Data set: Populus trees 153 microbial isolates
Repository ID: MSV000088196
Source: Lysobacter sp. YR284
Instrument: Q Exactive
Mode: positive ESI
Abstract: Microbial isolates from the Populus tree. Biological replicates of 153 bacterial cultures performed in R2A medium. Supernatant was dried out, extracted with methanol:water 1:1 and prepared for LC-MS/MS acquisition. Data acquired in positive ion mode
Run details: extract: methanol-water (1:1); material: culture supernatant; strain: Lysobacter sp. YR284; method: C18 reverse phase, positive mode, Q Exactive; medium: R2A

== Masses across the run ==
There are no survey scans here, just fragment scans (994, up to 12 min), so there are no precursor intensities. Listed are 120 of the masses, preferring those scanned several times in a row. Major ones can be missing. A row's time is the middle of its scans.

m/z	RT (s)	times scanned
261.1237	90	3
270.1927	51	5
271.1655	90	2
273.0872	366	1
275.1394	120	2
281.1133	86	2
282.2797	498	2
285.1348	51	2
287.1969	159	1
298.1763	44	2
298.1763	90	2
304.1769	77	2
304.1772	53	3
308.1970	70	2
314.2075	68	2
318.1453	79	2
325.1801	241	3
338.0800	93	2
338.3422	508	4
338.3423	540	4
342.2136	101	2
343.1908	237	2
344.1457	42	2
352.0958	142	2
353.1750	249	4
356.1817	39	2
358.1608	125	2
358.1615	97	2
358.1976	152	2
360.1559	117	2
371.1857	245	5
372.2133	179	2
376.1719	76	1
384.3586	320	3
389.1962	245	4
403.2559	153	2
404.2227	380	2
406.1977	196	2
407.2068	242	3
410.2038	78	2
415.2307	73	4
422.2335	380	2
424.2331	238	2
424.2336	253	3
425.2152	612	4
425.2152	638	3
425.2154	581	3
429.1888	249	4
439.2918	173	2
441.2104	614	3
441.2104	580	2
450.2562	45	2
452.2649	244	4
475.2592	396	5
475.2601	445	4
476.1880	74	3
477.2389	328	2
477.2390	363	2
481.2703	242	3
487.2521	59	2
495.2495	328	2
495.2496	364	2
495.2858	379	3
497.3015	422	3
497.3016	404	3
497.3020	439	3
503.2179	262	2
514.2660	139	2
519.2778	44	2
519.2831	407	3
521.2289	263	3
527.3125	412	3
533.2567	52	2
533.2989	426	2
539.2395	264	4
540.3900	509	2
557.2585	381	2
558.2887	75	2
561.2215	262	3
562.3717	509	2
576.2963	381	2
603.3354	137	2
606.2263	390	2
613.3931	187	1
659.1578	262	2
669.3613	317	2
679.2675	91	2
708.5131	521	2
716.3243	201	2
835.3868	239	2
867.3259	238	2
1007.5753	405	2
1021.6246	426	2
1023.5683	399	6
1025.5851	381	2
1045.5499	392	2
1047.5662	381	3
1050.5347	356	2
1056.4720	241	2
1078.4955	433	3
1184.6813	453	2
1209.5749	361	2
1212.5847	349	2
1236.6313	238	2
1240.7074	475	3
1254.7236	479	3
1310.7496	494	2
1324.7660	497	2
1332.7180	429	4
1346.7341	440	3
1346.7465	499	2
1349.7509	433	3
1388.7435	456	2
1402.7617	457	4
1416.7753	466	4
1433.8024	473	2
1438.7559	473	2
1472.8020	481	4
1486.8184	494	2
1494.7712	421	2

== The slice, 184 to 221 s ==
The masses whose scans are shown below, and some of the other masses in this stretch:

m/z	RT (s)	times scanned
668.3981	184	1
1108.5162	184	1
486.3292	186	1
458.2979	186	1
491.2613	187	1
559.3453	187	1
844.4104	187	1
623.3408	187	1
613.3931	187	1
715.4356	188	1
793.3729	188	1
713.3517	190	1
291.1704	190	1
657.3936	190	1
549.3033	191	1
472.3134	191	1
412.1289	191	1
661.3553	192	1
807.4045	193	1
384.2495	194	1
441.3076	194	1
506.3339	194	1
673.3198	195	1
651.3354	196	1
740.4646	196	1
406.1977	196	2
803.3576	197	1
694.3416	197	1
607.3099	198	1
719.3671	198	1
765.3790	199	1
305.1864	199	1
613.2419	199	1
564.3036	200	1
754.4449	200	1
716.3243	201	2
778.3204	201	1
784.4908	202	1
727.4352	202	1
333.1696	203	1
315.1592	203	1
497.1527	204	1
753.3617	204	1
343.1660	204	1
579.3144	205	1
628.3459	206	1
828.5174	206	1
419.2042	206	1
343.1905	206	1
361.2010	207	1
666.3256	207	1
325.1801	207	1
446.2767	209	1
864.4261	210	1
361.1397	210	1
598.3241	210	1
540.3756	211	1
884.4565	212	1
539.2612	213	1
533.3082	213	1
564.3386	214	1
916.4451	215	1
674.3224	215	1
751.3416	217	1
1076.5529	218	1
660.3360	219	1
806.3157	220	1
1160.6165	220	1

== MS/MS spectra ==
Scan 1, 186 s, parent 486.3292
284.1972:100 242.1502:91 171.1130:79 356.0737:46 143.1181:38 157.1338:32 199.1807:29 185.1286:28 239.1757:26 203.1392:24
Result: C23H44N5O6+; most likely C23H43N5O6 as [M+H]+. No structure assigned. (p = 0.99).
Assigned peaks:
- 143.1181 = C7H15N2O+
- 157.1338 = C8H17N2O+
- 171.1130 = C8H15N2O2+
- 185.1286 = C9H17N2O2+
- 199.1807 = C11H23N2O+
- 203.1392 = C9H19N2O3+
- 239.1757 = C13H23N2O2+
- 242.1502 = C11H20N3O3+
- 284.1972 = C14H26N3O3+

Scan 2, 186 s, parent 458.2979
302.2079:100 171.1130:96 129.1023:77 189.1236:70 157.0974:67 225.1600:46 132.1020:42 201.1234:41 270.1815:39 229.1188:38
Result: C21H40N5O6+; most likely C21H39N5O6 as [M+H]+. No structure assigned. (p = 0.94).
Assigned peaks:
- 129.1023 = C6H13N2O+
- 132.1020 = C6H14NO2+
- 157.0974 = C7H13N2O2+
- 171.1130 = C8H15N2O2+
- 189.1236 = C8H17N2O3+
- 201.1234 = C9H17N2O3+
- 225.1600 = C12H21N2O2+
- 229.1188 = C10H17N2O4+
- 270.1815 = C13H24N3O3+
- 302.2079 = C14H28N3O4+

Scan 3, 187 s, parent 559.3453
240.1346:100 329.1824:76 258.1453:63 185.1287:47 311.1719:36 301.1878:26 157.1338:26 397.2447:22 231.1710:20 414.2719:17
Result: C25H47N6O8+; most likely C25H46N6O8 as [M+H]+. No structure assigned. (p = 0.91). Likely class: Carboxylic acids and derivatives.
Assigned peaks:
- 157.1338 = C8H17N2O+
- 185.1287 = C9H17N2O2+
- 231.1710 = C11H23N2O3+
- 240.1346 = C11H18N3O3+
- 258.1453 = C11H20N3O4+
- 301.1878 = C13H25N4O4+
- 311.1719 = C14H23N4O4+
- 329.1824 = C14H25N4O5+
- 397.2447 = C19H33N4O5+
- 414.2719 = C19H36N5O5+

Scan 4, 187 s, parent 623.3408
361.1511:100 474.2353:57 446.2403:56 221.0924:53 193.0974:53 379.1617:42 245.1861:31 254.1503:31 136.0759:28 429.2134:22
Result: C29H47N6O9+; most likely C29H46N6O9 as [M+H]+. No structure assigned. (p = 0.95). Likely class: Polypeptides.
Assigned peaks:
- 136.0759 = C8H10NO+
- 193.0974 = C10H13N2O2+
- 221.0924 = C11H13N2O3+
- 245.1861 = C12H25N2O3+
- 254.1503 = C12H20N3O3+
- 379.1617 = C17H23N4O6+
- 474.2353 = C23H32N5O6+

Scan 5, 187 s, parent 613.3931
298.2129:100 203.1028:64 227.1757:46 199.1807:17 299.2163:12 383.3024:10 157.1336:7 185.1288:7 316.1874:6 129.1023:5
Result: C29H53N6O8+; most likely C29H52N6O8 as [M+H]+. No structure assigned. (p = 0.99). Likely class: Polypeptides.
Assigned peaks:
- 129.1023 = C6H13N2O+
- 157.1336 = C8H17N2O+
- 185.1288 = C9H17N2O2+
- 199.1807 = C11H23N2O+
- 203.1028 = C8H15N2O4+
- 227.1757 = C12H23N2O2+
- 298.2129 = C15H28N3O3+
- 316.1874 = C14H26N3O5+
- 383.3024 = C20H39N4O3+

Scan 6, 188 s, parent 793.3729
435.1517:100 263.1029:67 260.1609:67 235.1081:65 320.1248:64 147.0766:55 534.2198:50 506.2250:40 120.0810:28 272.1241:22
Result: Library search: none. Formula: undetermined. By mass alone: 147.0766 C5H11N2O3+, 120.0810 C8H10N+. Commonly read as 120.0810 (phenylalanine immonium), though other structures fit.

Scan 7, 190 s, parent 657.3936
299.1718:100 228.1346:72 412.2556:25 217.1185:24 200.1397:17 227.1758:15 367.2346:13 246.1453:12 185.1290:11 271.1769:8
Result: C29H53N8O9+; most likely C29H52N8O9 as [M+H]+. No structure assigned. (p = 0.99). Likely class: Carboxylic acids and derivatives.
Assigned peaks:
- 185.1290 = C9H17N2O2+
- 200.1397 = C9H18N3O2+
- 217.1185 = C9H17N2O4+
- 227.1758 = C12H23N2O2+
- 228.1346 = C10H18N3O3+
- 246.1453 = C10H20N3O4+
- 271.1769 = C12H23N4O3+
- 299.1718 = C13H23N4O4+
- 367.2346 = C18H31N4O4+

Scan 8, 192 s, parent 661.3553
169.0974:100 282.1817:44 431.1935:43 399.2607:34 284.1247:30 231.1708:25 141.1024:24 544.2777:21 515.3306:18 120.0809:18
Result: Ion formula probably C32H49N6O9+. (p = 0.84).
Assigned peaks:
- 120.0809 = C8H10N+
- 141.1024 = C7H13N2O+
- 169.0974 = C8H13N2O2+
- 231.1708 = C11H23N2O3+
- 282.1817 = C14H24N3O3+
- 284.1247 = C12H18N3O5+
- 431.1935 = C21H27N4O6+
- 515.3306 = C24H45N5O7+•
- 544.2777 = C27H38N5O7+

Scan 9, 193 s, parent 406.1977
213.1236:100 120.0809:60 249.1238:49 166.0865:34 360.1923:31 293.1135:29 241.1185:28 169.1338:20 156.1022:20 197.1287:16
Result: C20H28N3O6+; most likely C20H27N3O6 as [M+H]+. No structure assigned. (p = 0.94).
Assigned peaks:
- 120.0809 = C8H10N+
- 156.1022 = C8H14NO2+
- 166.0865 = C9H12NO2+
- 169.1338 = C9H17N2O+
- 197.1287 = C10H17N2O2+
- 213.1236 = C10H17N2O3+
- 241.1185 = C11H17N2O4+
- 249.1238 = C13H17N2O3+
- 293.1135 = C14H17N2O5+
- 360.1923 = C19H26N3O4+

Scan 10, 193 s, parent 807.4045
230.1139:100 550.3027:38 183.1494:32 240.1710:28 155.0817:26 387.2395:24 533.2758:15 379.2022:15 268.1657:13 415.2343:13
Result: C40H55N8O10+; most likely C40H54N8O10 as [M+H]+. No structure assigned. (p = 0.96).
Assigned peaks:
- 155.0817 = C7H11N2O2+
- 183.1494 = C10H19N2O+
- 230.1139 = C9H16N3O4+
- 240.1710 = C12H22N3O2+
- 268.1657 = C13H22N3O3+
- 379.2022 = C23H27N2O3+

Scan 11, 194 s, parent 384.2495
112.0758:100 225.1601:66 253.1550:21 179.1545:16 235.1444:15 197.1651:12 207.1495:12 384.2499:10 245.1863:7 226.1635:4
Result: C19H34N3O5+; most likely C19H33N3O5 as [M+H]+. No structure assigned. (p = 0.99). Likely class: Carboxylic acids and derivatives.
Assigned peaks:
- 112.0758 = C6H10NO+
- 179.1545 = C11H19N2+
- 197.1651 = C11H21N2O+
- 207.1495 = C12H19N2O+
- 225.1601 = C12H21N2O2+
- 235.1444 = C13H19N2O2+
- 245.1863 = C12H25N2O3+
- 253.1550 = C13H21N2O3+
- 384.2499 = precursor

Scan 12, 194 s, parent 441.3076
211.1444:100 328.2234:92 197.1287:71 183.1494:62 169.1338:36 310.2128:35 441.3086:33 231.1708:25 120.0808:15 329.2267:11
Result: C22H41N4O5+; most likely C22H40N4O5 as [M+H]+. No structure assigned. (p = 0.98).
Assigned peaks:
- 120.0808 = C8H10N+
- 169.1338 = C9H17N2O+
- 183.1494 = C10H19N2O+
- 197.1287 = C10H17N2O2+
- 211.1444 = C11H19N2O2+
- 231.1708 = C11H23N2O3+
- 310.2128 = C16H28N3O3+
- 328.2234 = C16H30N3O4+
- 441.3086 = precursor

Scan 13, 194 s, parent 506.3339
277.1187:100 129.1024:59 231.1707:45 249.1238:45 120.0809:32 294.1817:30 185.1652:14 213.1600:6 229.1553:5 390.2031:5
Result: C26H44N5O5+; most likely C26H43N5O5 as [M+H]+. No structure assigned. (p = 0.72).
Assigned peaks:
- 120.0809 = C8H10N+
- 129.1024 = C6H13N2O+
- 185.1652 = C10H21N2O+
- 213.1600 = C11H21N2O2+
- 229.1553 = C11H21N2O3+
- 231.1707 = C11H23N2O3+
- 249.1238 = C13H17N2O3+
- 277.1187 = C14H17N2O4+
- 294.1817 = C15H24N3O3+
- 390.2031 = C20H28N3O5+

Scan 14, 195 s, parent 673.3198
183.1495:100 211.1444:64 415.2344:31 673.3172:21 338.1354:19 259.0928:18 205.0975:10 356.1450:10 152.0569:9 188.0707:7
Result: C30H46N6NaO10+; most likely C30H46N6O10 as [M+Na]+. No structure assigned. Another ion of the same compound would help confirm this. (p = 0.76).
Assigned peaks:
- 152.0569 = C5H6N5O+
- 183.1495 = C10H19N2O+
- 188.0707 = C11H10NO2+
- 205.0975 = C11H13N2O2+
- 211.1444 = C11H19N2O2+
- 259.0928 = C10H15N2O6+
- 673.3172 = precursor

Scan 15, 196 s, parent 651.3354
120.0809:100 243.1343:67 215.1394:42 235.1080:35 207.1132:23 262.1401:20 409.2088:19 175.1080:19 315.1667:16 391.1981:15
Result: Elutes with scan 14, and the two masses fit one molecule, C30H46N6O10, as [M+Na]+ there and [M+H]+ here. The ion is then C30H47N6O10+.
Assigned peaks:
- 120.0809 = C8H10N+
- 175.1080 = C7H15N2O3+
- 207.1132 = C11H15N2O2+
- 215.1394 = C10H19N2O3+
- 235.1080 = C12H15N2O3+
- 243.1343 = C11H19N2O4+
- 262.1401 = C10H20N3O5+
- 315.1667 = C13H23N4O5+

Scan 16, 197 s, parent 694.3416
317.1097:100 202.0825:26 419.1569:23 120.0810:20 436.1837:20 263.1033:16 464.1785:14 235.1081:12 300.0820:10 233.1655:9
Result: Ion formula probably C31H48N7O11+. (p = 0.53).
Assigned peaks:
- 120.0810 = C8H10N+
- 202.0825 = C7H12N3O4+
- 233.1655 = C14H21N2O+
- 235.1081 = C12H15N2O3+
- 317.1097 = C11H17N4O7+
- 436.1837 = C19H26N5O7+
- 464.1785 = C20H26N5O8+

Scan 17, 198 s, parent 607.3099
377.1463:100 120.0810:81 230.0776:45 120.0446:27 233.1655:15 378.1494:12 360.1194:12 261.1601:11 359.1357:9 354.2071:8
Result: C28H43N6O9+; most likely C28H42N6O9 as [M+H]+. No structure assigned. (p = 0.97).
Assigned peaks:
- 120.0446 = C7H6NO+
- 120.0810 = C8H10N+
- 230.0776 = C8H12N3O5+
- 233.1655 = C14H21N2O+
- 261.1601 = C15H21N2O2+
- 354.2071 = C22H28NO3+
- 359.1357 = C17H19N4O5+
- 360.1194 = C17H18N3O6+
- 377.1463 = C17H21N4O6+

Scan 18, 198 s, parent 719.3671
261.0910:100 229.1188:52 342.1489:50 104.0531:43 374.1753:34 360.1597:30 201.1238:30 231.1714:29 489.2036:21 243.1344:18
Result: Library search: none. Formula: undetermined.

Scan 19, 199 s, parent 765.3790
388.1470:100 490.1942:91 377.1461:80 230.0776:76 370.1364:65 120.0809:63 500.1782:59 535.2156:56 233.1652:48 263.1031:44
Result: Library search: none. Formula: undetermined. By mass alone: 120.0809 C8H10N+. Commonly read as 120.0809 (phenylalanine immonium), though other structures fit.

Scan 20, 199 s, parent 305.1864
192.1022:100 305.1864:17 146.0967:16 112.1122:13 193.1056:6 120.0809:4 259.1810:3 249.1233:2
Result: C17H25N2O3+; most likely C17H24N2O3 as [M+H]+. No structure assigned. (p = 0.77). Likely class: Carboxylic acids and derivatives.
Assigned peaks:
- 112.1122 = C7H14N+
- 146.0967 = C10H12N+
- 192.1022 = C11H14NO2+
- 305.1864 = precursor

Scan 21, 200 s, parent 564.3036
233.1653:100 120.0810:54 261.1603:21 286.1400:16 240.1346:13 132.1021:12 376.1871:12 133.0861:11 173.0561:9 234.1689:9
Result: C27H42N5O8+; most likely C27H41N5O8 as [M+H]+. No structure assigned. (p = 0.99).
Assigned peaks:
- 120.0810 = C8H10N+
- 132.1021 = C6H14NO2+
- 173.0561 = C6H9N2O4+
- 233.1653 = C14H21N2O+
- 240.1346 = C11H18N3O3+
- 261.1603 = C15H21N2O2+
- 286.1400 = C12H20N3O5+
- 376.1871 = C19H26N3O5+

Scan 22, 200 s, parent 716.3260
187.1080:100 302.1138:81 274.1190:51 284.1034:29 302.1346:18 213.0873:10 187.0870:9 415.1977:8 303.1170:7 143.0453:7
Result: C33H46N7O11+; most likely C33H45N7O11 as [M+H]+. No structure assigned. (p = 1.00). Likely class: Polypeptides.
Assigned peaks:
- 143.0453 = C5H7N2O3+
- 187.0870 = C11H11N2O+
- 187.1080 = C8H15N2O3+
- 213.0873 = C9H13N2O4+
- 274.1190 = C14H16N3O3+
- 284.1034 = C15H14N3O3+
- 302.1138 = C15H16N3O4+
- 302.1346 = C12H20N3O6+

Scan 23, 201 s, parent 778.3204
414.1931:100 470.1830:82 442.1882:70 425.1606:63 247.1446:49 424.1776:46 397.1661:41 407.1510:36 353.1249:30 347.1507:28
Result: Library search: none. Formula: undetermined.

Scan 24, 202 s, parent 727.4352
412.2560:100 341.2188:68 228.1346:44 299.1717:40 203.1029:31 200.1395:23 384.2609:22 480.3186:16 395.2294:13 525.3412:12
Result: C33H59N8O10+; most likely C33H58N8O10 as [M+H]+. No structure assigned. (p = 0.97).
Assigned peaks:
- 200.1395 = C9H18N3O2+
- 203.1029 = C8H15N2O4+
- 228.1346 = C10H18N3O3+
- 299.1717 = C13H23N4O4+

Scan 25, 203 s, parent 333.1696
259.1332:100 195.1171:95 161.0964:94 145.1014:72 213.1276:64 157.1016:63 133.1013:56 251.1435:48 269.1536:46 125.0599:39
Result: Composition C19H25O5+; not identified further. (p = 1.00).
Assigned peaks:
- 125.0599 = C7H9O2+
- 133.1013 = C10H13+
- 145.1014 = C11H13+
- 157.1016 = C12H13+
- 161.0964 = C11H13O+
- 195.1171 = C15H15+
- 213.1276 = C15H17O+
- 251.1435 = C18H19O+
- 259.1332 = C16H19O3+
- 269.1536 = C18H21O2+

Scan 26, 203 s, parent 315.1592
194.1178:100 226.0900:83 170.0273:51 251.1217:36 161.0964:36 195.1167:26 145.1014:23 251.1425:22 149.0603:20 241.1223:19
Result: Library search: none. Formula: undetermined. Mass differences fit CH2O2 + H2O to 251.1425. By mass alone: 145.1014 C11H13+.

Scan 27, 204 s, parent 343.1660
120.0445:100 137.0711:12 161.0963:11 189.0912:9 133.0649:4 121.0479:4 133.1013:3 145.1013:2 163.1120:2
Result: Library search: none. Ranked ion formulas (unconfirmed): C19H23N2O4+ 0.46. By mass alone: 137.0711 C7H9N2O+.

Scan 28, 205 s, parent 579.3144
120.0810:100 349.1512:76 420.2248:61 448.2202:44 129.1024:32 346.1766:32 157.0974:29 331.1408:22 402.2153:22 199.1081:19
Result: C27H43N6O8+; most likely C27H42N6O8 as [M+H]+. No structure assigned. (p = 0.99). Likely class: Polypeptides.
Assigned peaks:
- 120.0810 = C8H10N+
- 129.1024 = C6H13N2O+
- 157.0974 = C7H13N2O2+
- 199.1081 = C9H15N2O3+
- 331.1408 = C16H19N4O4+
- 346.1766 = C18H24N3O4+
- 349.1512 = C16H21N4O5+
- 420.2248 = C20H30N5O5+
- 448.2202 = C21H30N5O6+

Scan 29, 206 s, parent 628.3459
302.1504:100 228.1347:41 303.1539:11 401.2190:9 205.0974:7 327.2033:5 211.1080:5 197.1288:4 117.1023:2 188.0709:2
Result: C31H46N7O7+; most likely C31H45N7O7 as [M+H]+. No structure assigned. (p = 0.99).
Assigned peaks:
- 205.0974 = C11H13N2O2+
- 211.1080 = C10H15N2O3+
- 228.1347 = C10H18N3O3+
- 302.1504 = C16H20N3O3+
- 327.2033 = C15H27N4O4+
- 401.2190 = C21H29N4O4+
Ranked candidates for C31H45N7O7 [M+H]+:
- CC(C)C(N)C(=O)NC(CCC(N)=O)C(=O)NC(C(=O)N1CCCC1C(=O)NC(Cc1c[nH]c2ccccc12)C(=O)O)C(C)C (in silico), p=0.14
- something else, p=0.86

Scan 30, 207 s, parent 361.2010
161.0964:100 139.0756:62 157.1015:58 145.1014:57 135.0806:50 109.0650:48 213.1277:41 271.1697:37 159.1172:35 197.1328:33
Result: Composition C21H29O5+; not identified further. (p = 1.00).
Assigned peaks:
- 109.0650 = C7H9O+
- 135.0806 = C9H11O+
- 139.0756 = C8H11O2+
- 145.1014 = C11H13+
- 157.1015 = C12H13+
- 159.1172 = C12H15+
- 161.0964 = C11H13O+
- 197.1328 = C15H17+
- 213.1277 = C15H17O+
- 271.1697 = C18H23O2+

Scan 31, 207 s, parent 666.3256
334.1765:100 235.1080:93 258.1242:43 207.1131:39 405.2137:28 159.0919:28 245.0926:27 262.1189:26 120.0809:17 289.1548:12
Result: C33H44N7O8+; most likely C33H43N7O8 as [M+H]+. No structure assigned. (p = 0.99). Likely class: Polypeptides.
Assigned peaks:
- 120.0809 = C8H10N+
- 159.0919 = C10H11N2+
- 207.1131 = C11H15N2O2+
- 235.1080 = C12H15N2O3+
- 245.0926 = C13H13N2O3+
- 258.1242 = C14H16N3O2+
- 262.1189 = C13H16N3O3+
- 289.1548 = C16H21N2O3+
- 405.2137 = C20H29N4O5+

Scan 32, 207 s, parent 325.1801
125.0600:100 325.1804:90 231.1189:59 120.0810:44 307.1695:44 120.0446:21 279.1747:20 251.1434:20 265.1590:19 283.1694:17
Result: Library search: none. Formula: undetermined. Mass differences fit H2O to 307.1695, C2H2O to 283.1694, CH2O2 to 279.1747, C2H4O2 to 265.1590. By mass alone: 125.0600 C7H9O2+, 120.0810 C8H10N+. Commonly read as 120.0810 (phenylalanine immonium), though other structures fit.

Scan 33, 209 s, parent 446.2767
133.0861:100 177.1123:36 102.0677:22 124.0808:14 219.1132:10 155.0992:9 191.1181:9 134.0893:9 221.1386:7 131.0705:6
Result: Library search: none. Formula: undetermined. By mass alone: 133.0861 C6H13O3+, 131.0705 C6H11O3+. Commonly read as 133.0861 (polyethylene glycol unit), though other structures fit.

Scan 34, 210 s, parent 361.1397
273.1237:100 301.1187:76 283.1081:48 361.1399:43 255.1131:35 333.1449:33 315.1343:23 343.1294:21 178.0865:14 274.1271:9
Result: C18H21N2O6+; most likely C18H20N2O6 as [M+H]+. No structure assigned. (p = 0.97).
Assigned peaks:
- 178.0865 = C10H12NO2+
- 255.1131 = C15H15N2O2+
- 273.1237 = C15H17N2O3+
- 283.1081 = C16H15N2O3+
- 301.1187 = C16H17N2O4+
- 315.1343 = C17H19N2O4+
- 333.1449 = C17H21N2O5+
- 343.1294 = C18H19N2O5+
- 361.1399 = precursor
Ranked candidates for C18H20N2O6 [M+H]+:
- CC1=C(CCC(=O)O)C(=Cc2[nH]c(C=O)c(C)c2CCC(=O)O)NC1=O (in silico), p=0.09
- Cc1c(-c2[nH]c(C=O)c(CCC(=O)O)c2C)[nH]c(C=O)c1CCC(=O)O (in silico), p=0.03
- Cc1c(C=O)[nH]c(-c2[nH]c(C=O)c(C)c2CCC(=O)O)c1CCC(=O)O (in silico), p=0.03
- something else, p=0.85

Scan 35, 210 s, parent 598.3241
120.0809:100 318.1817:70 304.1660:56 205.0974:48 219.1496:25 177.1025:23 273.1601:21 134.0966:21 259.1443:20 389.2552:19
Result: C31H44N5O7+; most likely C31H43N5O7 as [M+H]+. No structure assigned. (p = 0.75).
Assigned peaks:
- 120.0809 = C8H10N+
- 134.0966 = C9H12N+
- 177.1025 = C10H13N2O+
- 205.0974 = C11H13N2O2+
- 219.1496 = C13H19N2O+
- 259.1443 = C15H19N2O2+
- 273.1601 = C16H21N2O2+
- 304.1660 = C16H22N3O3+
- 318.1817 = C17H24N3O3+

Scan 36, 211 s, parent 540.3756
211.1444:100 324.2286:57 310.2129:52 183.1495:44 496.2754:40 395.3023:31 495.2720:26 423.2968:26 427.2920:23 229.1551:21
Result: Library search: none. Formula: undetermined.

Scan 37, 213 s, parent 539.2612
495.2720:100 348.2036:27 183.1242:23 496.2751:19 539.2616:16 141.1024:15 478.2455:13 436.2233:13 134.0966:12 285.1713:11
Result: C27H35N6O6+; most likely C27H34N6O6 as [M+H]+. No structure assigned. (p = 0.95). Likely class: Carboxylic acids and derivatives.
Assigned peaks:
- 134.0966 = C9H12N+
- 141.1024 = C7H13N2O+
- 183.1242 = C8H15N4O+
- 285.1713 = C16H21N4O+
- 348.2036 = C17H26N5O3+
- 436.2233 = C25H30N3O4+
- 478.2455 = C26H32N5O4+
- 495.2720 = C26H35N6O4+
- 539.2616 = precursor

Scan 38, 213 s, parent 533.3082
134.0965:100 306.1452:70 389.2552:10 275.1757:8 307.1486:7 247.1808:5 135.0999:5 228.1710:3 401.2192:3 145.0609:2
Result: C26H41N6O6+; most likely C26H40N6O6 as [M+H]+. No structure assigned. (p = 0.98). Likely class: Carboxylic acids and derivatives.
Assigned peaks:
- 134.0965 = C9H12N+
- 247.1808 = C15H23N2O+
- 275.1757 = C16H23N2O2+
- 306.1452 = C15H20N3O4+
- 389.2552 = C21H33N4O3+

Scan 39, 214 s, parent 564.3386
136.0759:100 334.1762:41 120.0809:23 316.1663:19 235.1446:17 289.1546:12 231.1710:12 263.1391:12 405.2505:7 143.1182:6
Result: Ion formula probably C28H46N5O7+. (p = 0.80).
Assigned peaks:
- 120.0809 = C8H10N+
- 136.0759 = C8H10NO+
- 143.1182 = C7H15N2O+
- 231.1710 = C11H23N2O3+
- 235.1446 = C13H19N2O2+
- 263.1391 = C14H19N2O3+
- 289.1546 = C16H21N2O3+
- 316.1663 = C17H22N3O3+
- 334.1762 = C17H24N3O4+
- 405.2505 = C21H33N4O4+

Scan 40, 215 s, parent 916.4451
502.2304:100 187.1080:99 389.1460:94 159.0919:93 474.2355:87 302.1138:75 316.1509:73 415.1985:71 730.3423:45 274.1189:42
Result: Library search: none. Formula: undetermined. By mass alone: 159.0919 C10H11N2+. Commonly read as 159.0919 (tryptophan immonium), though other structures fit.

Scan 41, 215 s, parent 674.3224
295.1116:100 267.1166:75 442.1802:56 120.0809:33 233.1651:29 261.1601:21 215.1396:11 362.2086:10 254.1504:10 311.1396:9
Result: C33H48N5O8S+; most likely C33H47N5O8S as [M+H]+. No structure assigned. (p = 0.99). Likely class: Carboxylic acids and derivatives.
Assigned peaks:
- 120.0809 = C8H10N+
- 215.1396 = C10H19N2O3+
- 233.1651 = C14H21N2O+
- 254.1504 = C12H20N3O3+
- 261.1601 = C15H21N2O2+
- 362.2086 = C19H28N3O4+
- 442.1802 = C23H28N3O4S+

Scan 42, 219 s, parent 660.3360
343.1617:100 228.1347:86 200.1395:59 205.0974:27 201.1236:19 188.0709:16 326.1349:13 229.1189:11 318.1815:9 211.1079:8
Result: C31H46N7O9+; most likely C31H45N7O9 as [M+H]+. No structure assigned. (p = 0.73).
Assigned peaks:
- 188.0709 = C11H10NO2+
- 200.1395 = C9H18N3O2+
- 201.1236 = C9H17N2O3+
- 205.0974 = C11H13N2O2+
- 211.1079 = C10H15N2O3+
- 228.1347 = C10H18N3O3+
- 318.1815 = C17H24N3O3+
- 326.1349 = C14H20N3O6+
- 343.1617 = C14H23N4O6+

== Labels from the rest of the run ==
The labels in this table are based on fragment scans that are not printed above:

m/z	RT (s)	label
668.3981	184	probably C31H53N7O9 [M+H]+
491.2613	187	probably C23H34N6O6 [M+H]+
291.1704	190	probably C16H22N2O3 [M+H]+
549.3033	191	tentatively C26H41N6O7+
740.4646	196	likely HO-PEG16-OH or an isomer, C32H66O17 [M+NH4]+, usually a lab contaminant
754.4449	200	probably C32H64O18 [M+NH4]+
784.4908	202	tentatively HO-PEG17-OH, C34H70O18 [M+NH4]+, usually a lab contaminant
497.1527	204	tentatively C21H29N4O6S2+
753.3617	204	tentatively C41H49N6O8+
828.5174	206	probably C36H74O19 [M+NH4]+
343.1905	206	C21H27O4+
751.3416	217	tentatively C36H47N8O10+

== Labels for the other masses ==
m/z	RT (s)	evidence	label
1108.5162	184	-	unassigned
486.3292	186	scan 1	probably C23H43N5O6 [M+H]+
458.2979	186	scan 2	probably C21H39N5O6 [M+H]+
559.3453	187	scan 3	probably C25H46N6O8 [M+H]+
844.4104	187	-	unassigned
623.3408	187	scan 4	probably C29H46N6O9 [M+H]+
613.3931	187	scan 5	probably C29H52N6O8 [M+H]+
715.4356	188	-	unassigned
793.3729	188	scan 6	unassigned
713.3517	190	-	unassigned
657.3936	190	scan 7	probably C29H52N8O9 [M+H]+
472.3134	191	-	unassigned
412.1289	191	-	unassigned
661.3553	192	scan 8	tentatively C32H49N6O9+
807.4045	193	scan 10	probably C40H54N8O10 [M+H]+
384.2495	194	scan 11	probably C19H33N3O5 [M+H]+
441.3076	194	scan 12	probably C22H40N4O5 [M+H]+
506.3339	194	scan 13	probably C26H43N5O5 [M+H]+
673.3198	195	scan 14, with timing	probably [M+Na]+ of the molecule that gives 651.3354 (C30H46N6O10)
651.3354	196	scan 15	probably C30H46N6O10 [M+H]+
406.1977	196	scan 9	probably C20H27N3O6 [M+H]+
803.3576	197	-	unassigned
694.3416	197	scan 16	tentatively C31H48N7O11+
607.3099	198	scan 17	probably C28H42N6O9 [M+H]+
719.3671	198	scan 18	unassigned
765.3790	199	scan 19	unassigned
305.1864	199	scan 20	probably C17H24N2O3 [M+H]+
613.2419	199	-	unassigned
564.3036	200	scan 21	probably C27H41N5O8 [M+H]+
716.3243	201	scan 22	probably C33H45N7O11 [M+H]+
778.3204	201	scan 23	unassigned
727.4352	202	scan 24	probably C33H58N8O10 [M+H]+
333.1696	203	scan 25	C19H25O5+
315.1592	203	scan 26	unassigned
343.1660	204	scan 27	unassigned
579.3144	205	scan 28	probably C27H42N6O8 [M+H]+
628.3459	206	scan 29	probably C31H45N7O7 [M+H]+
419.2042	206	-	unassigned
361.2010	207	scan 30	C21H29O5+
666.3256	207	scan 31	probably C33H43N7O8 [M+H]+
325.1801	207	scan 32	unassigned
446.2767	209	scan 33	unassigned
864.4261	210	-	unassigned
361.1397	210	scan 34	probably C18H20N2O6 [M+H]+
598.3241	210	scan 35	probably C31H43N5O7 [M+H]+
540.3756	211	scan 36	unassigned
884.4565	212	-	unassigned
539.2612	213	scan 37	probably C27H34N6O6 [M+H]+
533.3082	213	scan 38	probably C26H40N6O6 [M+H]+
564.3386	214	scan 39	tentatively C28H46N5O7+
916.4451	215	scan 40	unassigned
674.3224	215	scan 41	probably C33H47N5O8S [M+H]+
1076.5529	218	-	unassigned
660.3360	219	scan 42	probably C31H45N7O9 [M+H]+
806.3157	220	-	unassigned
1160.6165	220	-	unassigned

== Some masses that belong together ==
- At 196 s, 2 masses probably come from one molecule, C30H46N6O10: 651.3354 [M+H]+ and 673.3198 [M+Na]+.